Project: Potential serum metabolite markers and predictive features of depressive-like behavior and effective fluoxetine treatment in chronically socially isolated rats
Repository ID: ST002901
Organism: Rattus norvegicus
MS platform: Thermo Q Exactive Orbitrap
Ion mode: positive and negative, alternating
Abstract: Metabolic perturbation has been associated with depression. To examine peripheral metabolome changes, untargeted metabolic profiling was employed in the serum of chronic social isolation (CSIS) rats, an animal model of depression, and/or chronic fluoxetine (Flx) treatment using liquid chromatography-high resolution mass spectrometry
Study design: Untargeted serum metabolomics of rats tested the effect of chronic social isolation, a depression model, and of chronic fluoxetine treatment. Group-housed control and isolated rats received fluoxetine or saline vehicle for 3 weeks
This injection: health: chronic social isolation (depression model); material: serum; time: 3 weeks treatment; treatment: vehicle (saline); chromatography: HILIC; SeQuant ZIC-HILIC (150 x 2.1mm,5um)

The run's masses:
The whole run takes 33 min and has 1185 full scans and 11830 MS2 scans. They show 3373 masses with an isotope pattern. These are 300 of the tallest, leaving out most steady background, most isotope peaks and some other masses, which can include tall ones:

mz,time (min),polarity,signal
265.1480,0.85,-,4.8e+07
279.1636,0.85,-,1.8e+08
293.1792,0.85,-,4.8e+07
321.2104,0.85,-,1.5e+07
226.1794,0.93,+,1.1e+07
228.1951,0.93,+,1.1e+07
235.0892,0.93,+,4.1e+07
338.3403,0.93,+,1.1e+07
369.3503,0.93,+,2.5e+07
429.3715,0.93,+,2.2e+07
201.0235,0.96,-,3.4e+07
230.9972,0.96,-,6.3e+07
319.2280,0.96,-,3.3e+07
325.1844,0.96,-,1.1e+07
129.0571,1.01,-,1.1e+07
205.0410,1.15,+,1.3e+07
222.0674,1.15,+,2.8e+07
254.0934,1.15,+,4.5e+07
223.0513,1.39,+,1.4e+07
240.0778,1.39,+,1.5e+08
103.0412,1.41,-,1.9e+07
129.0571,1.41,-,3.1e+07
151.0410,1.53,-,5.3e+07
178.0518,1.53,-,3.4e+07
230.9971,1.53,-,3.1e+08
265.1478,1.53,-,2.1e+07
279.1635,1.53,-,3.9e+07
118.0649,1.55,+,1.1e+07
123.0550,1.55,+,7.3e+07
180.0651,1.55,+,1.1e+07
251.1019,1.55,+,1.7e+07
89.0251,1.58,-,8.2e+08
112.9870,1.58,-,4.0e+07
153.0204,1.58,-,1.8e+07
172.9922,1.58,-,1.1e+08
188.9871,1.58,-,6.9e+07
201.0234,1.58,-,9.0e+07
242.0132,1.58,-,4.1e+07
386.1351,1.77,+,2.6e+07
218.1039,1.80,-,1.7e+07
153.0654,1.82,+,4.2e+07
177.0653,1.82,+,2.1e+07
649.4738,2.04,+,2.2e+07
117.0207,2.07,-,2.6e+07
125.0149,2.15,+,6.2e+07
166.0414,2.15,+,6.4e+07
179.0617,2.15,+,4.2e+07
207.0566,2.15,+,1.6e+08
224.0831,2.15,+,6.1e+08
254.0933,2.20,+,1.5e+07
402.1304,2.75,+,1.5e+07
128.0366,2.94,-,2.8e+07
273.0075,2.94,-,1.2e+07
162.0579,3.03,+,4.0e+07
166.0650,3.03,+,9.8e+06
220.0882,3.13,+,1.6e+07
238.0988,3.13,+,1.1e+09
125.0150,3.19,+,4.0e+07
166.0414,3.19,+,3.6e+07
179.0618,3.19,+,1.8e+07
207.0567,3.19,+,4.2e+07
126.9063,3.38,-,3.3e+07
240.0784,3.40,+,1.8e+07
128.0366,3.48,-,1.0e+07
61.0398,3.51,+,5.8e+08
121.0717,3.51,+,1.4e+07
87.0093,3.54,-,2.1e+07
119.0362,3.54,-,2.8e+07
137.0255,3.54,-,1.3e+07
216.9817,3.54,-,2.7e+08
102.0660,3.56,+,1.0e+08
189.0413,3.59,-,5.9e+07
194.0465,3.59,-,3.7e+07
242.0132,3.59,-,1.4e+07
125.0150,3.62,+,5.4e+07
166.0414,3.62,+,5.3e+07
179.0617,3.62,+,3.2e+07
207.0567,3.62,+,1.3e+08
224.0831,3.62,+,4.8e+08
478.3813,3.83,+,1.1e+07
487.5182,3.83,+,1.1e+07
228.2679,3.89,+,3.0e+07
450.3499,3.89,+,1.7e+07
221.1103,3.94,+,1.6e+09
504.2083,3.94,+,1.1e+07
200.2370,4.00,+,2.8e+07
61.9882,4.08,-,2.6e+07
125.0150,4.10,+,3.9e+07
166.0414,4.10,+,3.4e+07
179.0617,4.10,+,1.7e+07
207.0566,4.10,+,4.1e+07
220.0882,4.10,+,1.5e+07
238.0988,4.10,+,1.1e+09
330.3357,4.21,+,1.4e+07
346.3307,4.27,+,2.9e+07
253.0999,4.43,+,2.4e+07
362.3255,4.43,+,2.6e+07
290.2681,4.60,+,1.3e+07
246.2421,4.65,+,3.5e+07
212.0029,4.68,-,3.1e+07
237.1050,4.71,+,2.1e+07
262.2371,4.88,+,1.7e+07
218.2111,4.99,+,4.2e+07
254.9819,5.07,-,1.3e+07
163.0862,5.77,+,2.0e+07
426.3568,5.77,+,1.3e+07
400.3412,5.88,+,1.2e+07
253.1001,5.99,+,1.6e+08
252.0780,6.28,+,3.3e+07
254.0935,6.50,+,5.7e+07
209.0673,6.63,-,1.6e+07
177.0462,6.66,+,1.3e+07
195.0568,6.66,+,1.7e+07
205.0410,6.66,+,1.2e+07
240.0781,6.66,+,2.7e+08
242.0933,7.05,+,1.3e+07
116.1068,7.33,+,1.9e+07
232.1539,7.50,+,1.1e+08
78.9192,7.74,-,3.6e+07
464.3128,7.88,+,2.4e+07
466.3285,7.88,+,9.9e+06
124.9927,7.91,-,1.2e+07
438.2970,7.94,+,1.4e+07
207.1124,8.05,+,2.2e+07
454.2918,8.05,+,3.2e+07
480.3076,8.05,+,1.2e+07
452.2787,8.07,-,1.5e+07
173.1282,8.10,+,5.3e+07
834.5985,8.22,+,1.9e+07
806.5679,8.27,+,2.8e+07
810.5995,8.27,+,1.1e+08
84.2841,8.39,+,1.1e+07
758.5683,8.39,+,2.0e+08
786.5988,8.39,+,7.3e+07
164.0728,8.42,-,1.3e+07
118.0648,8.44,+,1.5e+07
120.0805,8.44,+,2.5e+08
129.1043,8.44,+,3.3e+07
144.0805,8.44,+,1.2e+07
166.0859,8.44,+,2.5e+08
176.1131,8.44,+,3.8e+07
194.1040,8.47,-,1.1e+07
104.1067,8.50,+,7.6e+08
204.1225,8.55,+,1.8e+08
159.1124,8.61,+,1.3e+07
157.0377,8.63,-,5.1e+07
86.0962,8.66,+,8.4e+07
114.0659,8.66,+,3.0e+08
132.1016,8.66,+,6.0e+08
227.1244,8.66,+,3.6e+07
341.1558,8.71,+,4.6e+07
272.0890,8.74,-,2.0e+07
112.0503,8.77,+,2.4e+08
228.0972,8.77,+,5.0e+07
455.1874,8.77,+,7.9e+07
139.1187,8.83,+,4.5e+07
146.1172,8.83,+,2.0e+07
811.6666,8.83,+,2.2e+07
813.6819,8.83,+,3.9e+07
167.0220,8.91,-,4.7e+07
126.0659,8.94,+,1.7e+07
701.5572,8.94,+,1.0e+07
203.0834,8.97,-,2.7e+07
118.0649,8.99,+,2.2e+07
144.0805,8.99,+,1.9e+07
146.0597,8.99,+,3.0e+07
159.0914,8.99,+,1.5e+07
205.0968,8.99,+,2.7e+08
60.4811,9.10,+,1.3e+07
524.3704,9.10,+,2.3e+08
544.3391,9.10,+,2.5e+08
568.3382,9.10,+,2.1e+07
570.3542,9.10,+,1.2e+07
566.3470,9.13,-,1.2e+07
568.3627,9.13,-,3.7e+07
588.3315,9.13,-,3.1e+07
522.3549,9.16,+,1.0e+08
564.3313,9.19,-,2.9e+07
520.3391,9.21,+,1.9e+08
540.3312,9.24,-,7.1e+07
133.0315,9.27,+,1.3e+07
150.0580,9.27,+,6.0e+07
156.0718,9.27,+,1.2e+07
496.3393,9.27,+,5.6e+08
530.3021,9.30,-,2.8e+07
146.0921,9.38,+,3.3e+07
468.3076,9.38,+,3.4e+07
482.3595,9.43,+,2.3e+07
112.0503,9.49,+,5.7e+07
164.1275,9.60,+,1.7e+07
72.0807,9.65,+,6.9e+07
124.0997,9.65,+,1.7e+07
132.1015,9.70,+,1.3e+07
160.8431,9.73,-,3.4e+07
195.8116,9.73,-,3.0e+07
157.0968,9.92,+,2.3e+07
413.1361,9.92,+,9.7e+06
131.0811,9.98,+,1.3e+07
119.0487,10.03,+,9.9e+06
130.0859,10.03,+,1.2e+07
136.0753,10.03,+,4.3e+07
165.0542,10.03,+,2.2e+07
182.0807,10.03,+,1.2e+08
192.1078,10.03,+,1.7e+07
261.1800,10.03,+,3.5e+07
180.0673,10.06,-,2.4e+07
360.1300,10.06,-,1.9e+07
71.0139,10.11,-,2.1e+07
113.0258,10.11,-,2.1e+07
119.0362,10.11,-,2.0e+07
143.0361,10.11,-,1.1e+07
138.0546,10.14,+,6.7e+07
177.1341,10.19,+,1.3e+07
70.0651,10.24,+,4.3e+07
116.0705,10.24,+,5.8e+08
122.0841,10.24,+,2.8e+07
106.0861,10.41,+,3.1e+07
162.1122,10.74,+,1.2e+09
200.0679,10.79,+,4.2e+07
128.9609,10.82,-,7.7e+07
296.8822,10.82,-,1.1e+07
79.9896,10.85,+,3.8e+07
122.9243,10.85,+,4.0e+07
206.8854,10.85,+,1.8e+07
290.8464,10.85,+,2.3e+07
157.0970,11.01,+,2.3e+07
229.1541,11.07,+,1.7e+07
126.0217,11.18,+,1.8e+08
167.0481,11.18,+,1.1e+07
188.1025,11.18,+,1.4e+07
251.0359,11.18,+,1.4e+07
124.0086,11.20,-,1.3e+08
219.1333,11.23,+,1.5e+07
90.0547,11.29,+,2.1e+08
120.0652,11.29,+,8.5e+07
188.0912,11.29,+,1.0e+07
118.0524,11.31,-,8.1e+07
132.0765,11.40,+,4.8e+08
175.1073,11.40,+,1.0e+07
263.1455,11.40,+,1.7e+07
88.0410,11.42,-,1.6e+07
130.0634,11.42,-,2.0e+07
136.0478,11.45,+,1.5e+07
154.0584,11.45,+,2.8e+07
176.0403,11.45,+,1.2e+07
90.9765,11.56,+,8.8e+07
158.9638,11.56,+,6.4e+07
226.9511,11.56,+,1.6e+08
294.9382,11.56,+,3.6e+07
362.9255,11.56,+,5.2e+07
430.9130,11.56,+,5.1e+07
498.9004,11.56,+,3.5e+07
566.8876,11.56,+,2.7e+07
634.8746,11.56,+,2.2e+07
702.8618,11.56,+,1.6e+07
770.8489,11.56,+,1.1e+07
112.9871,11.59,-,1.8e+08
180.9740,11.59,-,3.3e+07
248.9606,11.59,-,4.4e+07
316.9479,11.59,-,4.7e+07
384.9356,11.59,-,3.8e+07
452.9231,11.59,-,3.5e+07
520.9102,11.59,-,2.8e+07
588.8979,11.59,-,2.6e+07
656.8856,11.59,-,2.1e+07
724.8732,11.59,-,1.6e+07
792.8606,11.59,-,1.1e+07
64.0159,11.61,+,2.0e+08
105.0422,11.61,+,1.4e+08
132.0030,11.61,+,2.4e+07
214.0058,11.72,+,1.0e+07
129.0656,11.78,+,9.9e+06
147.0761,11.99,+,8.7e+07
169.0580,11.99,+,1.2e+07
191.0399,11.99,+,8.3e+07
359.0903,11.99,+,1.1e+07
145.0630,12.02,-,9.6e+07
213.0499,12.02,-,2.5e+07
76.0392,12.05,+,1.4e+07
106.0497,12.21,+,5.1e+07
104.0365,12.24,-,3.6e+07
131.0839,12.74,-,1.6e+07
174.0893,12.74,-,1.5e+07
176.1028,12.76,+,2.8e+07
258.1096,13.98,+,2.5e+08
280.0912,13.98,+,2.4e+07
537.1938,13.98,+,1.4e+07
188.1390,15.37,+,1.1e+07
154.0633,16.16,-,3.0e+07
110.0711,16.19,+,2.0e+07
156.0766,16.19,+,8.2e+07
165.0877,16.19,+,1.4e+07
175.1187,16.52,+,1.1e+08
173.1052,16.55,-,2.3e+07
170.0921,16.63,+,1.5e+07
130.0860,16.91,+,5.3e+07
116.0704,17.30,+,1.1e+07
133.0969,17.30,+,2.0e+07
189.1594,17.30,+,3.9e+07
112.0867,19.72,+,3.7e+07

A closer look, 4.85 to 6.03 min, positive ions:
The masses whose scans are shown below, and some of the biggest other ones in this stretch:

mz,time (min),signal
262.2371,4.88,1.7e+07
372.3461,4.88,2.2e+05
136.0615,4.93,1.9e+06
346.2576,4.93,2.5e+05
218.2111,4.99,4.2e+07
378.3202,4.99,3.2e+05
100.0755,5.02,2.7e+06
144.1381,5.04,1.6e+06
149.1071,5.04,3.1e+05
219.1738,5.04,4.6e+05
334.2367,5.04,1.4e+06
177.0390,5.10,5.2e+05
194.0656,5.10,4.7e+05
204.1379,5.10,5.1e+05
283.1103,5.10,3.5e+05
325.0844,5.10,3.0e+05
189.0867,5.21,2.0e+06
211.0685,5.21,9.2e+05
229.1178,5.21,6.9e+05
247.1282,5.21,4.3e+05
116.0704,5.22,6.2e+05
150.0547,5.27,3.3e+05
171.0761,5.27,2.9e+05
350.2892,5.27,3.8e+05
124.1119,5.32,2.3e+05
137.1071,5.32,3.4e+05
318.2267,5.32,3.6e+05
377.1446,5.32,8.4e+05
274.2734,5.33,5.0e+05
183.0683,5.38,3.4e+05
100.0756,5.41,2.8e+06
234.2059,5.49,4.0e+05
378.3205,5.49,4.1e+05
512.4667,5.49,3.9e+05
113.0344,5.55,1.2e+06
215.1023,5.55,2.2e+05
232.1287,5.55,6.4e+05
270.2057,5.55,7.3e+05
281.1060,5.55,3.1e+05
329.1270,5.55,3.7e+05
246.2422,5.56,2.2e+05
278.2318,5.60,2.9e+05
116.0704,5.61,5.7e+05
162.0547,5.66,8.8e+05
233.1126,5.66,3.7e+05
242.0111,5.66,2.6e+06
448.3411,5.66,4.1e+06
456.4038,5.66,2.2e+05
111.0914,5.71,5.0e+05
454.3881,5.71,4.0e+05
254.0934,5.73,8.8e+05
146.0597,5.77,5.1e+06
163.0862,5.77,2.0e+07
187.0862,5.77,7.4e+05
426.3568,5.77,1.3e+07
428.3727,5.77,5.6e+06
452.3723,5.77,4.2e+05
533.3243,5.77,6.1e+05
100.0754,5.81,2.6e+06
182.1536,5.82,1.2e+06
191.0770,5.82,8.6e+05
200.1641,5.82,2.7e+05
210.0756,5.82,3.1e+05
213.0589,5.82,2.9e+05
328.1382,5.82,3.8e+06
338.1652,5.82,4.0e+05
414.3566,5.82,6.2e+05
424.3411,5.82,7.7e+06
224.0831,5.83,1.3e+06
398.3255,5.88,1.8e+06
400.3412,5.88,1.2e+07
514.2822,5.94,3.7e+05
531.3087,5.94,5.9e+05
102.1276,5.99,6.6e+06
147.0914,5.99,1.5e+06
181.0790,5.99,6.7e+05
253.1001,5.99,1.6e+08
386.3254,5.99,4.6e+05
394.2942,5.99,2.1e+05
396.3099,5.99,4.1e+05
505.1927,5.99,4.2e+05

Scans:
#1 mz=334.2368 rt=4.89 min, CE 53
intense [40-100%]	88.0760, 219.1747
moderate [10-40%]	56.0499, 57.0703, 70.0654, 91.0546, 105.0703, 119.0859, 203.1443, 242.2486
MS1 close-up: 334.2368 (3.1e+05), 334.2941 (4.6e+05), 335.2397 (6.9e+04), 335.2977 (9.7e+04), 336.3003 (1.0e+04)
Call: Likely formula C20H31NO3 ([M+H]+, ion C20H32NO3+). (p = 0.82) The spectrum may be mixed.
Assigned peaks:
- 56.0499 C3H6N+
- 57.0703 C4H9+
- 70.0654 C4H8N+
- 88.0760 C4H10NO+
- 91.0546 C7H7+
- 105.0703 C8H9+
- 119.0859 C9H11+
- 203.1443 C14H19O+ (C6H13NO2 lost)
- 219.1747 C15H23O+ (C5H9NO2 lost)
Structure candidates for C20H31NO3 [M+H]+, most likely first:
- 0.19 CC(C)(C)c1cc(CN2CCCC2C(=O)O)cc(C(C)(C)C)c1O (in silico)
- 0.81 not listed

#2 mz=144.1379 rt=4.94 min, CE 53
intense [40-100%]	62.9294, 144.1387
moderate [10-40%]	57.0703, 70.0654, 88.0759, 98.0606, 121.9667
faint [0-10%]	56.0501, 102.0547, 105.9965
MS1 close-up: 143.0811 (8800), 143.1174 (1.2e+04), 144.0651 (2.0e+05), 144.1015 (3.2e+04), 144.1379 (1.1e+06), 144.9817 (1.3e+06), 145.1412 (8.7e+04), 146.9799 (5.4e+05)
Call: Likely formula C8H17NO ([M+H]+, ion C8H18NO+).

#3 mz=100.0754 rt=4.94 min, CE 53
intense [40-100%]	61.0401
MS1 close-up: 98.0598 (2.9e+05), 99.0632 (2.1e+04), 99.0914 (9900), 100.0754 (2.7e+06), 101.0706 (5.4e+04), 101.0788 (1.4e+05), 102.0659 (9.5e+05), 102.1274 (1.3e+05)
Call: Tentative composition C5H10NO+. Some main peaks are unassigned, so the spectrum may be mixed.

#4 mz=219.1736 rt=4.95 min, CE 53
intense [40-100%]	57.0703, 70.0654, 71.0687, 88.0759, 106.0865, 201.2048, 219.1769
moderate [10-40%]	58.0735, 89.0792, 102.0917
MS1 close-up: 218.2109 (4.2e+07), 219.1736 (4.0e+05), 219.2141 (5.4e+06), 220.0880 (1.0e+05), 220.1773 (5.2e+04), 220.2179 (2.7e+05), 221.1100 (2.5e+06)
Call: No confident match or formula. The spectrum may be mixed.

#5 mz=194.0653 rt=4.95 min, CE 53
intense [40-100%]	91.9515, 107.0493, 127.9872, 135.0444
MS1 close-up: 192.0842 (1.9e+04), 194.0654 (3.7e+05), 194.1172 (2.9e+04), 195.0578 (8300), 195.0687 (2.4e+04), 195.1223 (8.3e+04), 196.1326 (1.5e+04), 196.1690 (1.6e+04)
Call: Tentative composition C6H12NO6+. Some main peaks are unassigned, so the spectrum may be mixed.

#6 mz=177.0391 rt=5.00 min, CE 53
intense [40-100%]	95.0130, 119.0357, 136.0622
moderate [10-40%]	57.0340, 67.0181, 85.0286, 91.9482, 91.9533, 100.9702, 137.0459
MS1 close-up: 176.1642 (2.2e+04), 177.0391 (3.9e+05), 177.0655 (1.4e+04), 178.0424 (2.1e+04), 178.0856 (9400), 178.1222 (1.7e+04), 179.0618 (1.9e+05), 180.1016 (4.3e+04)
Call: Likely formula C6H8O6 ([M+H]+, ion C6H9O6+). Some main peaks are unassigned, so the spectrum may be mixed.

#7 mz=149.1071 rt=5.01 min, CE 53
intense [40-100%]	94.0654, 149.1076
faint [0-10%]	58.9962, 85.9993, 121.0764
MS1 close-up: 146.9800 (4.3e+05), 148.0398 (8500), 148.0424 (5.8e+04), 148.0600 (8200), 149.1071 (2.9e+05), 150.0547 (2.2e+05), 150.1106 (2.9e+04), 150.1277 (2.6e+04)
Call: Composition C9H13N2+; not identified further. (p = 0.96).
Assigned peaks:
- 94.0654 C6H8N+ (C3H5N lost)
- 121.0764 C7H9N2+ (C2H4 lost)
- 149.1076 precursor
Structure candidates for C9H12N2 [M+H]+, most likely first:
- 0.07 1-ethyl-3,4-dihydropyrrolo[1,2-a]pyrazine, CCC1=NCCn2cccc21
- 0.05 7-Methyl-1,2,3,4-tetrahydro-1,8-naphthyridine, Cc1ccc2c(n1)NCCC2
- 0.04 1,2,3,4-tetrahydroquinolin-7-amine, Nc1ccc2c(c1)NCCC2
- 0.84 not listed

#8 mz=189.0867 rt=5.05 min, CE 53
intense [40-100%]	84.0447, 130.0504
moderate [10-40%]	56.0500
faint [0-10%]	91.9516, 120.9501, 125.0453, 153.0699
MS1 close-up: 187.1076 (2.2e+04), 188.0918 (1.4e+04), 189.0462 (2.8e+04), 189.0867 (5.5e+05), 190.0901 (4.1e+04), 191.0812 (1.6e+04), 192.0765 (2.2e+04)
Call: Tentatively Aceglutamide, CC(=O)NC(CCC(N)=O)C(=O)O (C7H12N2O4, [M+H]+). (p = 0.67). Likely class: Carboxylic acids and derivatives.
Assigned peaks:
- 56.0500 C3H6N+ (C4H7NO4 lost)
- 84.0447 C4H6NO+ (C3H7NO3 lost)
- 130.0504 C5H8NO3+ (C2H5NO lost)
Structure candidates for C7H12N2O4 [M+H]+, most likely first:
- 0.67 Aceglutamide, CC(=O)NC(CCC(N)=O)C(=O)O
- 0.33 not listed

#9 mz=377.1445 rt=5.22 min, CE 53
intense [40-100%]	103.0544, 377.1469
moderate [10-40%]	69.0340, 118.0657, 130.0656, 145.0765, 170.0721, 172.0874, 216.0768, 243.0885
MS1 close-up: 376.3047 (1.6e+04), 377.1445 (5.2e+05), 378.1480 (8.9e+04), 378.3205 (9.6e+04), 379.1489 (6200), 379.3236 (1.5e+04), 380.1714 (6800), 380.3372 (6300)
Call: Level 3: C17H20N4O6 | [M+H]+ | Riboflavin or isomer | Cc1cc2nc3c(=O)[nH]c(=O)nc-3n(CC(O)C(O)C(O)CO)c2cc1C.
Assigned peaks:
- 69.0340 C4H5O+
- 103.0544 C8H7+
- 118.0657 C8H8N+
- 130.0656 C9H8N+
- 145.0765 C9H9N2+
- 170.0721 C10H8N3+
- 172.0874 C10H10N3+
- 216.0768 C11H10N3O2+ (C6H11NO4 lost)
- 243.0885 C12H11N4O2+ (C5H10O4 lost)
- 377.1469 precursor

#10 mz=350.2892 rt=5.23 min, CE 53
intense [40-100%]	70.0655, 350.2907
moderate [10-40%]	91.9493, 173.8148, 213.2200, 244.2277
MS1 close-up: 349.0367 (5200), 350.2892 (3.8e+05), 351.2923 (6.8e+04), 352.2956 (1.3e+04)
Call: Ranked ion formulas (unconfirmed): C18H40NO5+, score 0.52.

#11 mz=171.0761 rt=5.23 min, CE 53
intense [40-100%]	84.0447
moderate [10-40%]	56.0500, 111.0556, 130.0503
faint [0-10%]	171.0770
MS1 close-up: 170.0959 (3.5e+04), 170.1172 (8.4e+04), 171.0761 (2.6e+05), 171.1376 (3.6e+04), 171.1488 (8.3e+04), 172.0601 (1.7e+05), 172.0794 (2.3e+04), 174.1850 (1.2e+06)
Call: Composition C7H11N2O3+; not identified further. (p = 1.00).
Assigned peaks:
- 56.0500 C3H6N+ (C4H5NO3 lost)
- 84.0447 C4H6NO+ (C3H5NO2 lost)
- 111.0556 C5H7N2O+ (C2H4O2 lost)
- 130.0503 C5H8NO3+ (C2H3N lost)
- 171.0770 precursor
Structure candidates, most likely first:
- 0.09 Aceglutamide, CC(=O)NC(CCC(N)=O)C(=O)O as [M+H-H2O]+
- 0.08 CC(=O)NC(=O)C1CCC(=O)N1 as [M+H]+ (in silico)
- 0.83 not listed

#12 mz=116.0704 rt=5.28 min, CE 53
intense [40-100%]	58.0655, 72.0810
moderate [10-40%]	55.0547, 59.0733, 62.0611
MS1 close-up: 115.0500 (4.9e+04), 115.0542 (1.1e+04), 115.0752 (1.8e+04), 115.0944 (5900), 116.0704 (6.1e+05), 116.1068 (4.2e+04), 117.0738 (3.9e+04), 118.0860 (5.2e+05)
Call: Likely formula C5H9NO2 ([M+H]+, ion C5H10NO2+). (p = 0.82).
Assigned peaks:
- 55.0547 C4H7+ (CH3NO2 lost)
- 58.0655 C3H8N+ (C2H2O2 lost)
- 62.0611 C2H8NO+ (C3H2O lost)
- 72.0810 C4H10N+ (CO2 lost)

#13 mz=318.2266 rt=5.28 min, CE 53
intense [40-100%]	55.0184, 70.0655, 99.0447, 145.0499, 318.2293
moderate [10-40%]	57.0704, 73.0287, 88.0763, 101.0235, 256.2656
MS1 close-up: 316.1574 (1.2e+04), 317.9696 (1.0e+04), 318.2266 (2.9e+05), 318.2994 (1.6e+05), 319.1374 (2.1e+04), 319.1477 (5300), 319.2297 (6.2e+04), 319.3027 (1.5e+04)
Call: Formula C16H31NO5 ([M+H]+), rings plus double bonds: 2. No structure assigned.
Assigned peaks:
- 55.0184 C3H3O+
- 57.0704 C4H9+
- 70.0655 C4H8N+
- 73.0287 C3H5O2+
- 88.0763 C4H10NO+
- 99.0447 C5H7O2+
- 101.0235 C4H5O3+
- 145.0499 C6H9O4+ (C10H23NO lost)
- 318.2293 precursor

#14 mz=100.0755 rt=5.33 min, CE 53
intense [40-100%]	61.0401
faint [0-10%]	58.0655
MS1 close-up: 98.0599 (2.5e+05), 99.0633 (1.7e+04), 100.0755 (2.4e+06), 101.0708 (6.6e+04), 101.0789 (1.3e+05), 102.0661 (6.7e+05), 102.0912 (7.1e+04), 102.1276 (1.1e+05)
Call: Tentative composition C5H10NO+. A better scan would help confirm this. Some main peaks are unassigned, so the spectrum may be mixed.

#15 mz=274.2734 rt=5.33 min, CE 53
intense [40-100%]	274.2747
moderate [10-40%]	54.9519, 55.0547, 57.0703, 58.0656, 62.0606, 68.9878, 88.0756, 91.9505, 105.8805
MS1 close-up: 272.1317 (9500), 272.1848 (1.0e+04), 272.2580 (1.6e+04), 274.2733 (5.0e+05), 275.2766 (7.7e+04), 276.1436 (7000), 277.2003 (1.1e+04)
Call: Composition C16H36NO2+; not identified further. (p = 1.00).
Assigned peaks:
- 55.0547 C4H7+
- 57.0703 C4H9+
- 58.0656 C3H8N+
- 62.0606 C2H8NO+
- 88.0756 C4H10NO+ (C12H26O lost)
- 274.2747 precursor

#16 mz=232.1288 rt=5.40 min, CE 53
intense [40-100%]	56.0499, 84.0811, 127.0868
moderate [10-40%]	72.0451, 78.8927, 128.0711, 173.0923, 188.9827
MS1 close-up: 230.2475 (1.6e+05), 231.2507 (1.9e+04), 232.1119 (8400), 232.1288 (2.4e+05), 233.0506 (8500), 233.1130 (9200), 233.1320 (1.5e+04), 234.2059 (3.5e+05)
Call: Likely formula C9H17N3O4 ([M+H]+, ion C9H18N3O4+). (p = 0.97).
Assigned peaks:
- 56.0499 C3H6N+ (C6H12N2O4 lost)
- 72.0451 C3H6NO+ (C6H12N2O3 lost)
- 84.0811 C5H10N+ (C4H8N2O4 lost)
- 127.0868 C6H11N2O+ (C3H7NO3 lost)
- 128.0711 C6H10NO2+ (C3H8N2O2 lost)
- 173.0923 C7H13N2O3+ (C2H5NO lost)
Structure candidates for C9H17N3O4 [M+H]+, most likely first:
- 0.44 N-acetylhomocitrulline, CC(=O)NC(CCCCNC(N)=O)C(=O)O
- 0.07 CC(=O)NC(=O)NCCCCC(N)C(=O)O (in silico)
- 0.49 not listed

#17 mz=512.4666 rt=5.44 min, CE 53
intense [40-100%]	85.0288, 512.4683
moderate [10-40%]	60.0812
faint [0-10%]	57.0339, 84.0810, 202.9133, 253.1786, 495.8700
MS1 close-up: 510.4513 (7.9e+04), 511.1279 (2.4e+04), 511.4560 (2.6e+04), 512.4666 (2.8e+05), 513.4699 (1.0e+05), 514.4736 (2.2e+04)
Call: Composition C31H62NO4+; not identified further. (p = 1.00).
Assigned peaks:
- 57.0339 C3H5O+
- 60.0812 C3H10N+
- 84.0810 C5H10N+
- 85.0288 C4H5O2+
- 512.4683 precursor

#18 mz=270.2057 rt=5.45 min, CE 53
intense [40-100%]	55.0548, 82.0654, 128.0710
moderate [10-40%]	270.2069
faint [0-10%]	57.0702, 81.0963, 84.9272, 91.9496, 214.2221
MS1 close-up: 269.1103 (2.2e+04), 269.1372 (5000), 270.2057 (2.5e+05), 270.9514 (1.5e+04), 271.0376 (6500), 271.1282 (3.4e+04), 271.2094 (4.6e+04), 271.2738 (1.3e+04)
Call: Tentative composition C15H28NO3+. (p = 0.63).
Assigned peaks:
- 55.0548 C4H7+
- 57.0702 C4H9+
- 82.0654 C5H8N+ (C10H20O3 lost)
- 128.0710 C6H10NO2+ (C9H18O lost)
- 270.2069 precursor

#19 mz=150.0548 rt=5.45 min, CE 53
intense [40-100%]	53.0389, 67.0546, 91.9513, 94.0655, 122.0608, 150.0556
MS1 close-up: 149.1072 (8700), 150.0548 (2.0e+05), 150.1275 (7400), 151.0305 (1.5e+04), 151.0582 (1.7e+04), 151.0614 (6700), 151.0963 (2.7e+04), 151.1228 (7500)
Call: Composition C8H8NO2+; not identified further. (p = 1.00).
Assigned peaks:
- 53.0389 C4H5+ (C4H3NO2 lost)
- 67.0546 C5H7+ (C3HNO2 lost)
- 94.0655 C6H8N+ (C2O2 lost)
- 122.0608 C7H8NO+ (CO lost)
- 150.0556 precursor

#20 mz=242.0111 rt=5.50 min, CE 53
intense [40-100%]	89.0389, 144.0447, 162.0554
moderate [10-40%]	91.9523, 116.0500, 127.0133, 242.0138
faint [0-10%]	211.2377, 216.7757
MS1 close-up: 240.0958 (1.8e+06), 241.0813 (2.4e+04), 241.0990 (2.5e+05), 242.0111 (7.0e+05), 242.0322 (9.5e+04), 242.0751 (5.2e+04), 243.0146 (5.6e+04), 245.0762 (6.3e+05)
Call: Likely formula C9H7NO5S ([M+H]+, ion C9H8NO5S+). (p = 0.99).
Assigned peaks:
- 89.0389 C7H5+ (C2H3NO5S lost)
- 116.0500 C8H6N+ (CH2O5S lost)
- 144.0447 C9H6NO+ (H2O4S lost)
- 162.0554 C9H8NO2+ (SO3 lost)
- 242.0138 precursor
Structure candidates for C9H7NO5S [M+H]+, most likely first:
- 0.07 2,8-Quinolinediol 2-sulfate, O=S(=O)(O)Oc1ccc2cccc(O)c2n1
- 0.04 O=S(=O)(O)Oc1cc(O)c2ccccc2n1 (in silico)
- 0.89 not listed

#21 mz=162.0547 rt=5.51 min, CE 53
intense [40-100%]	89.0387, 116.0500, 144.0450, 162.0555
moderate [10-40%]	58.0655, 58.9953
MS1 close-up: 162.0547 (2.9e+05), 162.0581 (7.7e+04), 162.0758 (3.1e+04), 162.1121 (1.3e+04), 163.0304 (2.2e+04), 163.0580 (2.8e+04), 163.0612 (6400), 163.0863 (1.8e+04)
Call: Composition C9H8NO2+; not identified further. (p = 1.00).
Assigned peaks:
- 89.0387 C7H5+ (C2H3NO2 lost)
- 116.0500 C8H6N+ (CH2O2 lost)
- 144.0450 C9H6NO+ (H2O lost)
- 162.0555 precursor

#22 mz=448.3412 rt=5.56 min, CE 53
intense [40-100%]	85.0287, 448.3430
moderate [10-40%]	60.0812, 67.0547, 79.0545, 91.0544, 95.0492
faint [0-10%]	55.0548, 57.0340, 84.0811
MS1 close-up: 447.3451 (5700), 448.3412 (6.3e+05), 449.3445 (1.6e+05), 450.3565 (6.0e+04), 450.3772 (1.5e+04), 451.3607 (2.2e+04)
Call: Tentative: CAR 20:4 (C27H45NO4, [M+H]+).
Assigned peaks:
- 55.0548 C4H7+
- 57.0340 C3H5O+
- 60.0812 C3H10N+
- 67.0547 C5H7+
- 79.0545 C6H7+
- 84.0811 C5H10N+
- 85.0287 C4H5O2+
- 91.0544 C7H7+
- 448.3430 precursor

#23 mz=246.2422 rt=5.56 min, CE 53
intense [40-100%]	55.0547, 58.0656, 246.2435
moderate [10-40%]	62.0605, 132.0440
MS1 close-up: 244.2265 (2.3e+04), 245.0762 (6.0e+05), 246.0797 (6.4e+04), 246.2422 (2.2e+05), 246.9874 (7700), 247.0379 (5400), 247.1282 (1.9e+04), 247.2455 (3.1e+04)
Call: Composition C14H32NO2+; not identified further. (p = 0.96).
Assigned peaks:
- 55.0547 C4H7+
- 58.0656 C3H8N+ (C11H24O2 lost)
- 62.0605 C2H8NO+ (C12H24O lost)
- 246.2435 precursor

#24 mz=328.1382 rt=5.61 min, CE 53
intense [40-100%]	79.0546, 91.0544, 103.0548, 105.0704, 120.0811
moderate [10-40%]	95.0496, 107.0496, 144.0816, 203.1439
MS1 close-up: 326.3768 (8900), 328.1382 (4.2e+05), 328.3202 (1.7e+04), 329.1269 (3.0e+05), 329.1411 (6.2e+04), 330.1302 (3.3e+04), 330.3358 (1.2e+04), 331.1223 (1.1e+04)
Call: Composition C15H22NO7+; not identified further. (p = 1.00).
Assigned peaks:
- 79.0546 C6H7+
- 91.0544 C7H7+
- 95.0496 C6H7O+
- 103.0548 C8H7+
- 105.0704 C8H9+
- 107.0496 C7H7O+
- 120.0811 C8H10N+
- 144.0816 C10H10N+ (C5H12O7 lost)
- 203.1439 C14H19O+ (CH3NO6 lost)

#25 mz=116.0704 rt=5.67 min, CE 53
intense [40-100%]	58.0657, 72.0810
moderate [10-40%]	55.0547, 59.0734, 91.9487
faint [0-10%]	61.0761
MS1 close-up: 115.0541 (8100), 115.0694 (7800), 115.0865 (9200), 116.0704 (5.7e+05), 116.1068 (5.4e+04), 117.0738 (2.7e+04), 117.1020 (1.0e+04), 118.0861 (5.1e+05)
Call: Likely formula C5H9NO2 ([M+H]+, ion C5H10NO2+). (p = 0.83).
Assigned peaks:
- 55.0547 C4H7+ (CH3NO2 lost)
- 58.0657 C3H8N+ (C2H2O2 lost)
- 72.0810 C4H10N+ (CO2 lost)

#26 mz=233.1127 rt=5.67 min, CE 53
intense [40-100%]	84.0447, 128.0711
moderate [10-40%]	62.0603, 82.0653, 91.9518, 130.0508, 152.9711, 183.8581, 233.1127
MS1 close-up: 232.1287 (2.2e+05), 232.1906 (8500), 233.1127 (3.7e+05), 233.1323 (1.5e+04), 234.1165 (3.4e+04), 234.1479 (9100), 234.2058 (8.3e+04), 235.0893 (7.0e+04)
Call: Likely formula C9H16N2O5 ([M+H]+, ion C9H17N2O5+). (p = 0.95).
Assigned peaks:
- 62.0603 C2H8NO+ (C7H9NO4 lost)
- 82.0653 C5H8N+ (C4H9NO5 lost)
- 84.0447 C4H6NO+ (C5H11NO4 lost)
- 128.0711 C6H10NO2+ (C3H7NO3 lost)
- 130.0508 C5H8NO3+ (C4H9NO2 lost)
- 233.1127 precursor
Structure candidates for C9H16N2O5 [M+H]+, most likely first:
- 0.16 2-acetamido-5-(2-hydroxyethylamino)-5-oxopentanoic acid, CC(=O)NC(CCC(=O)NCCO)C(=O)O (in silico)
- 0.84 not listed

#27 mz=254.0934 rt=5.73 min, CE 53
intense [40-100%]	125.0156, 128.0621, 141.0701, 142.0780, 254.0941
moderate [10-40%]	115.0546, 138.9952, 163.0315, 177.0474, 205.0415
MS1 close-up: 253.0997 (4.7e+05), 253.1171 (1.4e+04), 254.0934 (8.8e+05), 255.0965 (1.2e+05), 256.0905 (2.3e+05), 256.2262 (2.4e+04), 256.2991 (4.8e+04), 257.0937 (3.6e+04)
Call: Likely formula C13H16ClNO2 ([M+H]+, ion C13H17ClNO2+). (p = 0.82).
Assigned peaks:
- 115.0546 C9H7+ (C4H10ClNO2 lost)
- 125.0156 C7H6Cl+ (C6H11NO2 lost)
- 128.0621 C10H8+•
- 138.9952 C7H4ClO+ (C6H13NO lost)
- 141.0701 C11H9+
- 142.0780 C11H10+•
- 163.0315 C10H8Cl+ (C3H9NO2 lost)
- 177.0474 C11H10Cl+ (C2H7NO2 lost)
- 205.0415 C12H10ClO+
- 254.0941 precursor
Structure candidates for C13H16ClNO2 [M+H]+, most likely first:
- 0.29 Cyclohexanone, 2-(2-chlorophenyl)-6-hydroxy-2-(methylamino), CNC1(c2ccccc2Cl)CCCC(O)C1=O
- 0.11 CNC1(c2ccccc2Cl)CCC(O)CC1=O
- 0.10 4-Hydroxyketamine, CNC1(c2ccccc2Cl)CC(O)CCC1=O
- 0.50 not listed

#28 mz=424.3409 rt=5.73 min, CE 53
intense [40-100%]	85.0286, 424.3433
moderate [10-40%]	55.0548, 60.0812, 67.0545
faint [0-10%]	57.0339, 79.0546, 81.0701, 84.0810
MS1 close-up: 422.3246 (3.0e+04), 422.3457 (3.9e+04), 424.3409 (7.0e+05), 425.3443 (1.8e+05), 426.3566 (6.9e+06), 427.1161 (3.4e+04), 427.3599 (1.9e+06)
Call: Composition C25H46NO4+; not identified further. (p = 1.00). Likely class: Fatty Acyls.
Assigned peaks:
- 55.0548 C4H7+
- 57.0339 C3H5O+
- 60.0812 C3H10N+
- 67.0545 C5H7+
- 79.0546 C6H7+
- 81.0701 C6H9+
- 84.0810 C5H10N+
- 85.0286 C4H5O2+
- 424.3433 precursor

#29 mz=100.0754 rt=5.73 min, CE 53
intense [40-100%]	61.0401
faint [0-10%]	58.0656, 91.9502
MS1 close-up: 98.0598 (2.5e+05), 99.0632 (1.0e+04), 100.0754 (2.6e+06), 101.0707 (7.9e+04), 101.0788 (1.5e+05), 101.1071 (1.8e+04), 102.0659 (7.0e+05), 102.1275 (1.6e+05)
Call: Composition C5H10NO+; not identified further. A better scan would help confirm this. Some main peaks are unassigned, so the spectrum may be mixed.

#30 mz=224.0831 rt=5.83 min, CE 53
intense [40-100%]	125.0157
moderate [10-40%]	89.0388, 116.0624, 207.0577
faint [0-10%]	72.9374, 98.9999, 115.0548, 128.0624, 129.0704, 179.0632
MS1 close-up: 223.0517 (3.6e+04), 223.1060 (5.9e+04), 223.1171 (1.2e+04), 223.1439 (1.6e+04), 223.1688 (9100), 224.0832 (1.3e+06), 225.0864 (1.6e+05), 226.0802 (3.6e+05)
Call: Composition C12H15ClNO+; not identified further. (p = 1.00).
Assigned peaks:
- 89.0388 C7H5+ (C5H10ClNO lost)
- 98.9999 C5H4Cl+ (C7H11NO lost)
- 115.0548 C9H7+ (C3H8ClNO lost)
- 116.0624 C9H8+•
- 125.0157 C7H6Cl+ (C5H9NO lost)
- 129.0704 C10H9+ (C2H6ClNO lost)
- 179.0632 C11H12Cl+ (CH3NO lost)
- 207.0577 C12H12ClO+ (NH3 lost)

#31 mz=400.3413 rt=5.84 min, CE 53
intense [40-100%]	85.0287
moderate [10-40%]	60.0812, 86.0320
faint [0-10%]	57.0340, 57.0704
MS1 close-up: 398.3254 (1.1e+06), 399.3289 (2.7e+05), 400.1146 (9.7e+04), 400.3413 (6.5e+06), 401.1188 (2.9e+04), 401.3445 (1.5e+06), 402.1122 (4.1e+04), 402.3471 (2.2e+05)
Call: Composition C23H46NO4+; not identified further. (p = 1.00).
Assigned peaks:
- 57.0340 C3H5O+
- 57.0704 C4H9+
- 60.0812 C3H10N+
- 85.0287 C4H5O2+

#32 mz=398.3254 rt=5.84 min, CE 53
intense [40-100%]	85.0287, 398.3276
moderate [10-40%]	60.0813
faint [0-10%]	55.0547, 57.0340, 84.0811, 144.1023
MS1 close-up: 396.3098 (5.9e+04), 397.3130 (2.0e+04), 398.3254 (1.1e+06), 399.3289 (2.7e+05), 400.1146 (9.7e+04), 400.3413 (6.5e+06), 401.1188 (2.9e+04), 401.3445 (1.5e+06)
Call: Composition C23H44NO4+; not identified further. (p = 1.00).
Assigned peaks:
- 55.0547 C4H7+
- 57.0340 C3H5O+
- 60.0813 C3H10N+
- 84.0811 C5H10N+
- 85.0287 C4H5O2+
- 144.1023 C7H14NO2+
- 398.3276 precursor

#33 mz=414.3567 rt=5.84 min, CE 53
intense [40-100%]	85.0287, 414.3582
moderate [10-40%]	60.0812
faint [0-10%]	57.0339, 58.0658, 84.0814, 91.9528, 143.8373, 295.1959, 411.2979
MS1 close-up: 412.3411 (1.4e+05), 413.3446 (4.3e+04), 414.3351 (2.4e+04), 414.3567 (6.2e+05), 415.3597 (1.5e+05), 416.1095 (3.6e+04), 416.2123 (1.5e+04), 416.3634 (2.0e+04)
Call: Composition C24H48NO4+; not identified further. (p = 1.00). Likely class: Fatty Acyls.
Assigned peaks:
- 57.0339 C3H5O+
- 58.0658 C3H8N+
- 60.0812 C3H10N+
- 84.0814 C5H10N+
- 85.0287 C4H5O2+
- 414.3582 precursor

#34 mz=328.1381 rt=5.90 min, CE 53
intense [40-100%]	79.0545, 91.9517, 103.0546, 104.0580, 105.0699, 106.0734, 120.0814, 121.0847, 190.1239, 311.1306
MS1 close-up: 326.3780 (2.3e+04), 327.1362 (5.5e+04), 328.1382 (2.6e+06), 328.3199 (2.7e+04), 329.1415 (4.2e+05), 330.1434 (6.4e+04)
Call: Tentative composition C15H22NO7+. Some main peaks are unassigned, so the spectrum may be mixed.

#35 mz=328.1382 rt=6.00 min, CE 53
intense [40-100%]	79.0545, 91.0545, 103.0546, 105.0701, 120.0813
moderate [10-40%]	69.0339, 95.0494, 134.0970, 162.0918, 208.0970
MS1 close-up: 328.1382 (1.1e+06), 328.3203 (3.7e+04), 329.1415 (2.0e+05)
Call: Likely formula C15H21NO7 ([M+H]+, ion C15H22NO7+). (p = 0.99).
Assigned peaks:
- 69.0339 C4H5O+
- 79.0545 C6H7+
- 91.0545 C7H7+
- 95.0494 C6H7O+
- 103.0546 C8H7+
- 105.0701 C8H9+
- 120.0813 C8H10N+
- 134.0970 C9H12N+ (C6H10O7 lost)
- 162.0918 C10H12NO+ (C5H10O6 lost)
- 208.0970 C11H14NO3+ (C4H8O4 lost)
Structure candidates for C15H21NO7 [M+H]+, most likely first:
- 0.13 O=CC(NC(Cc1ccccc1)C(=O)O)C(O)C(O)C(O)CO
- 0.05 O=C(O)C(Cc1ccccc1)NC1OC(CO)C(O)C(O)C1O (in silico)
- 0.82 not listed

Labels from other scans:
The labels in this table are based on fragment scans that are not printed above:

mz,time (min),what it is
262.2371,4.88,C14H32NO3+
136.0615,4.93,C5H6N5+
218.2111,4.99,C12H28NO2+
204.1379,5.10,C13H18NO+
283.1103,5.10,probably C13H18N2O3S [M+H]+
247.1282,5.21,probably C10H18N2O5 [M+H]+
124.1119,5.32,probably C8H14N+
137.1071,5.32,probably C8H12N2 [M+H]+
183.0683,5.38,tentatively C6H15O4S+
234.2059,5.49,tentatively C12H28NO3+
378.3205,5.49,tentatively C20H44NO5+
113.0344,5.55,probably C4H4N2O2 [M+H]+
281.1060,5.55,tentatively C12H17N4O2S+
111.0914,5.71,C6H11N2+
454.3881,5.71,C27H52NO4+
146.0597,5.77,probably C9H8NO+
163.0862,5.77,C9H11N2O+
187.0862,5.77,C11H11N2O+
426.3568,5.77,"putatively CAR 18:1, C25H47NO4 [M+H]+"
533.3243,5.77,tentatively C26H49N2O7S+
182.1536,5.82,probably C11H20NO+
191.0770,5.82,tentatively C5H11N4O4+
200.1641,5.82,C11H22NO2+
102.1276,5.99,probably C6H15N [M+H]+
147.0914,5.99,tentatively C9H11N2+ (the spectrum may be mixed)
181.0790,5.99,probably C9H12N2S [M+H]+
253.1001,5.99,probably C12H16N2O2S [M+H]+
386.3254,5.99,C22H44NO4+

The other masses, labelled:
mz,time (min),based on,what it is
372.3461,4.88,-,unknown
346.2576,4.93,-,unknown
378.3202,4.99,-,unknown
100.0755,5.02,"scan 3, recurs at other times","tentatively C5H10NO+ (the spectrum may be mixed) (perhaps background, or a peak's tail)"
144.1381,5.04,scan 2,probably C8H17NO [M+H]+
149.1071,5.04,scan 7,C9H13N2+
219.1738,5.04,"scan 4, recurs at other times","unknown (perhaps background, or a peak's tail)"
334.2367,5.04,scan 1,probably C20H31NO3 [M+H]+ (the spectrum may be mixed)
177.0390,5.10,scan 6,probably C6H8O6 [M+H]+ (the spectrum may be mixed)
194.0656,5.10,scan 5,tentatively C6H12NO6+ (the spectrum may be mixed)
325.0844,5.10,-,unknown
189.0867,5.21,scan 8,"tentatively Aceglutamide, C7H12N2O4 [M+H]+"
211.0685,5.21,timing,probably [M+Na]+ of the molecule that gives 189.0867 (tentatively Aceglutamide)
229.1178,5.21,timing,probably [M+H-H2O]+ of the molecule that gives 247.1282 (C10H18N2O5)
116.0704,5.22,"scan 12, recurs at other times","probably C5H9NO2 [M+H]+ (perhaps background, or a peak's tail)"
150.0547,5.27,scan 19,C8H8NO2+
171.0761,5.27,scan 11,C7H11N2O3+
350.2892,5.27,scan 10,unknown
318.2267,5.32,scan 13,probably C16H31NO5 [M+H]+
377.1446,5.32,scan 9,"tentatively Riboflavin or an isomer, C17H20N4O6 [M+H]+"
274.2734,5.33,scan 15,C16H36NO2+
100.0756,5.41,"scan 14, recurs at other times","tentatively C5H10NO+ (the spectrum may be mixed) (perhaps background, or a peak's tail)"
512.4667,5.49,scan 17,C31H62NO4+
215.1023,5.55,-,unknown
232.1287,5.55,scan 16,probably C9H17N3O4 [M+H]+
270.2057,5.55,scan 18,tentatively C15H28NO3+
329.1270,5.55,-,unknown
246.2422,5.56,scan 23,C14H32NO2+
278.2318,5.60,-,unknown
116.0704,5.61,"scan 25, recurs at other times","probably C5H9NO2 [M+H]+ (perhaps background, or a peak's tail)"
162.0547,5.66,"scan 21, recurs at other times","C9H8NO2+ (perhaps background, or a peak's tail)"
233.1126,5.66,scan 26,probably C9H16N2O5 [M+H]+
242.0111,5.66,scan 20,probably C9H7NO5S [M+H]+
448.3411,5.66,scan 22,"tentatively CAR 20:4 or an isomer, C27H45NO4 [M+H]+"
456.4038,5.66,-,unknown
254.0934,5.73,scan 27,probably C13H16ClNO2 [M+H]+
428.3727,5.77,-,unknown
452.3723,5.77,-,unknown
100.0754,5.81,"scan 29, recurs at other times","probably C5H10NO+ (the spectrum may be mixed) (perhaps background, or a peak's tail)"
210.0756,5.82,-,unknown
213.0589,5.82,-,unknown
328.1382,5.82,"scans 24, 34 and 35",probably C15H21NO7 [M+H]+
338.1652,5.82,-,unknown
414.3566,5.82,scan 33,C24H48NO4+
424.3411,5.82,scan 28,C25H46NO4+
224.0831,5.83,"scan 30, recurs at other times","C12H15ClNO+ (perhaps background, or a peak's tail)"
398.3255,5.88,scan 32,C23H44NO4+
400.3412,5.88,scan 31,C23H46NO4+
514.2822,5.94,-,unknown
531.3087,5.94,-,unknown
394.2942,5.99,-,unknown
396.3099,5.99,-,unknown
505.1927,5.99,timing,probably [2M+H]+ of the molecule that gives 253.1001 (C12H16N2O2S)

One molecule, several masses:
- At 5.21 min, 2 masses probably come from one molecule, tentatively Aceglutamide (C7H12N2O4): 189.0867 [M+H]+ and 211.0685 [M+Na]+.
- At 5.21 min, 2 masses probably come from one molecule, C10H18N2O5: 247.1282 [M+H]+ and 229.1178 [M+H-H2O]+.
- At 5.99 min, 2 masses probably come from one molecule, C12H16N2O2S: 253.1001 [M+H]+ and 505.1927 [2M+H]+.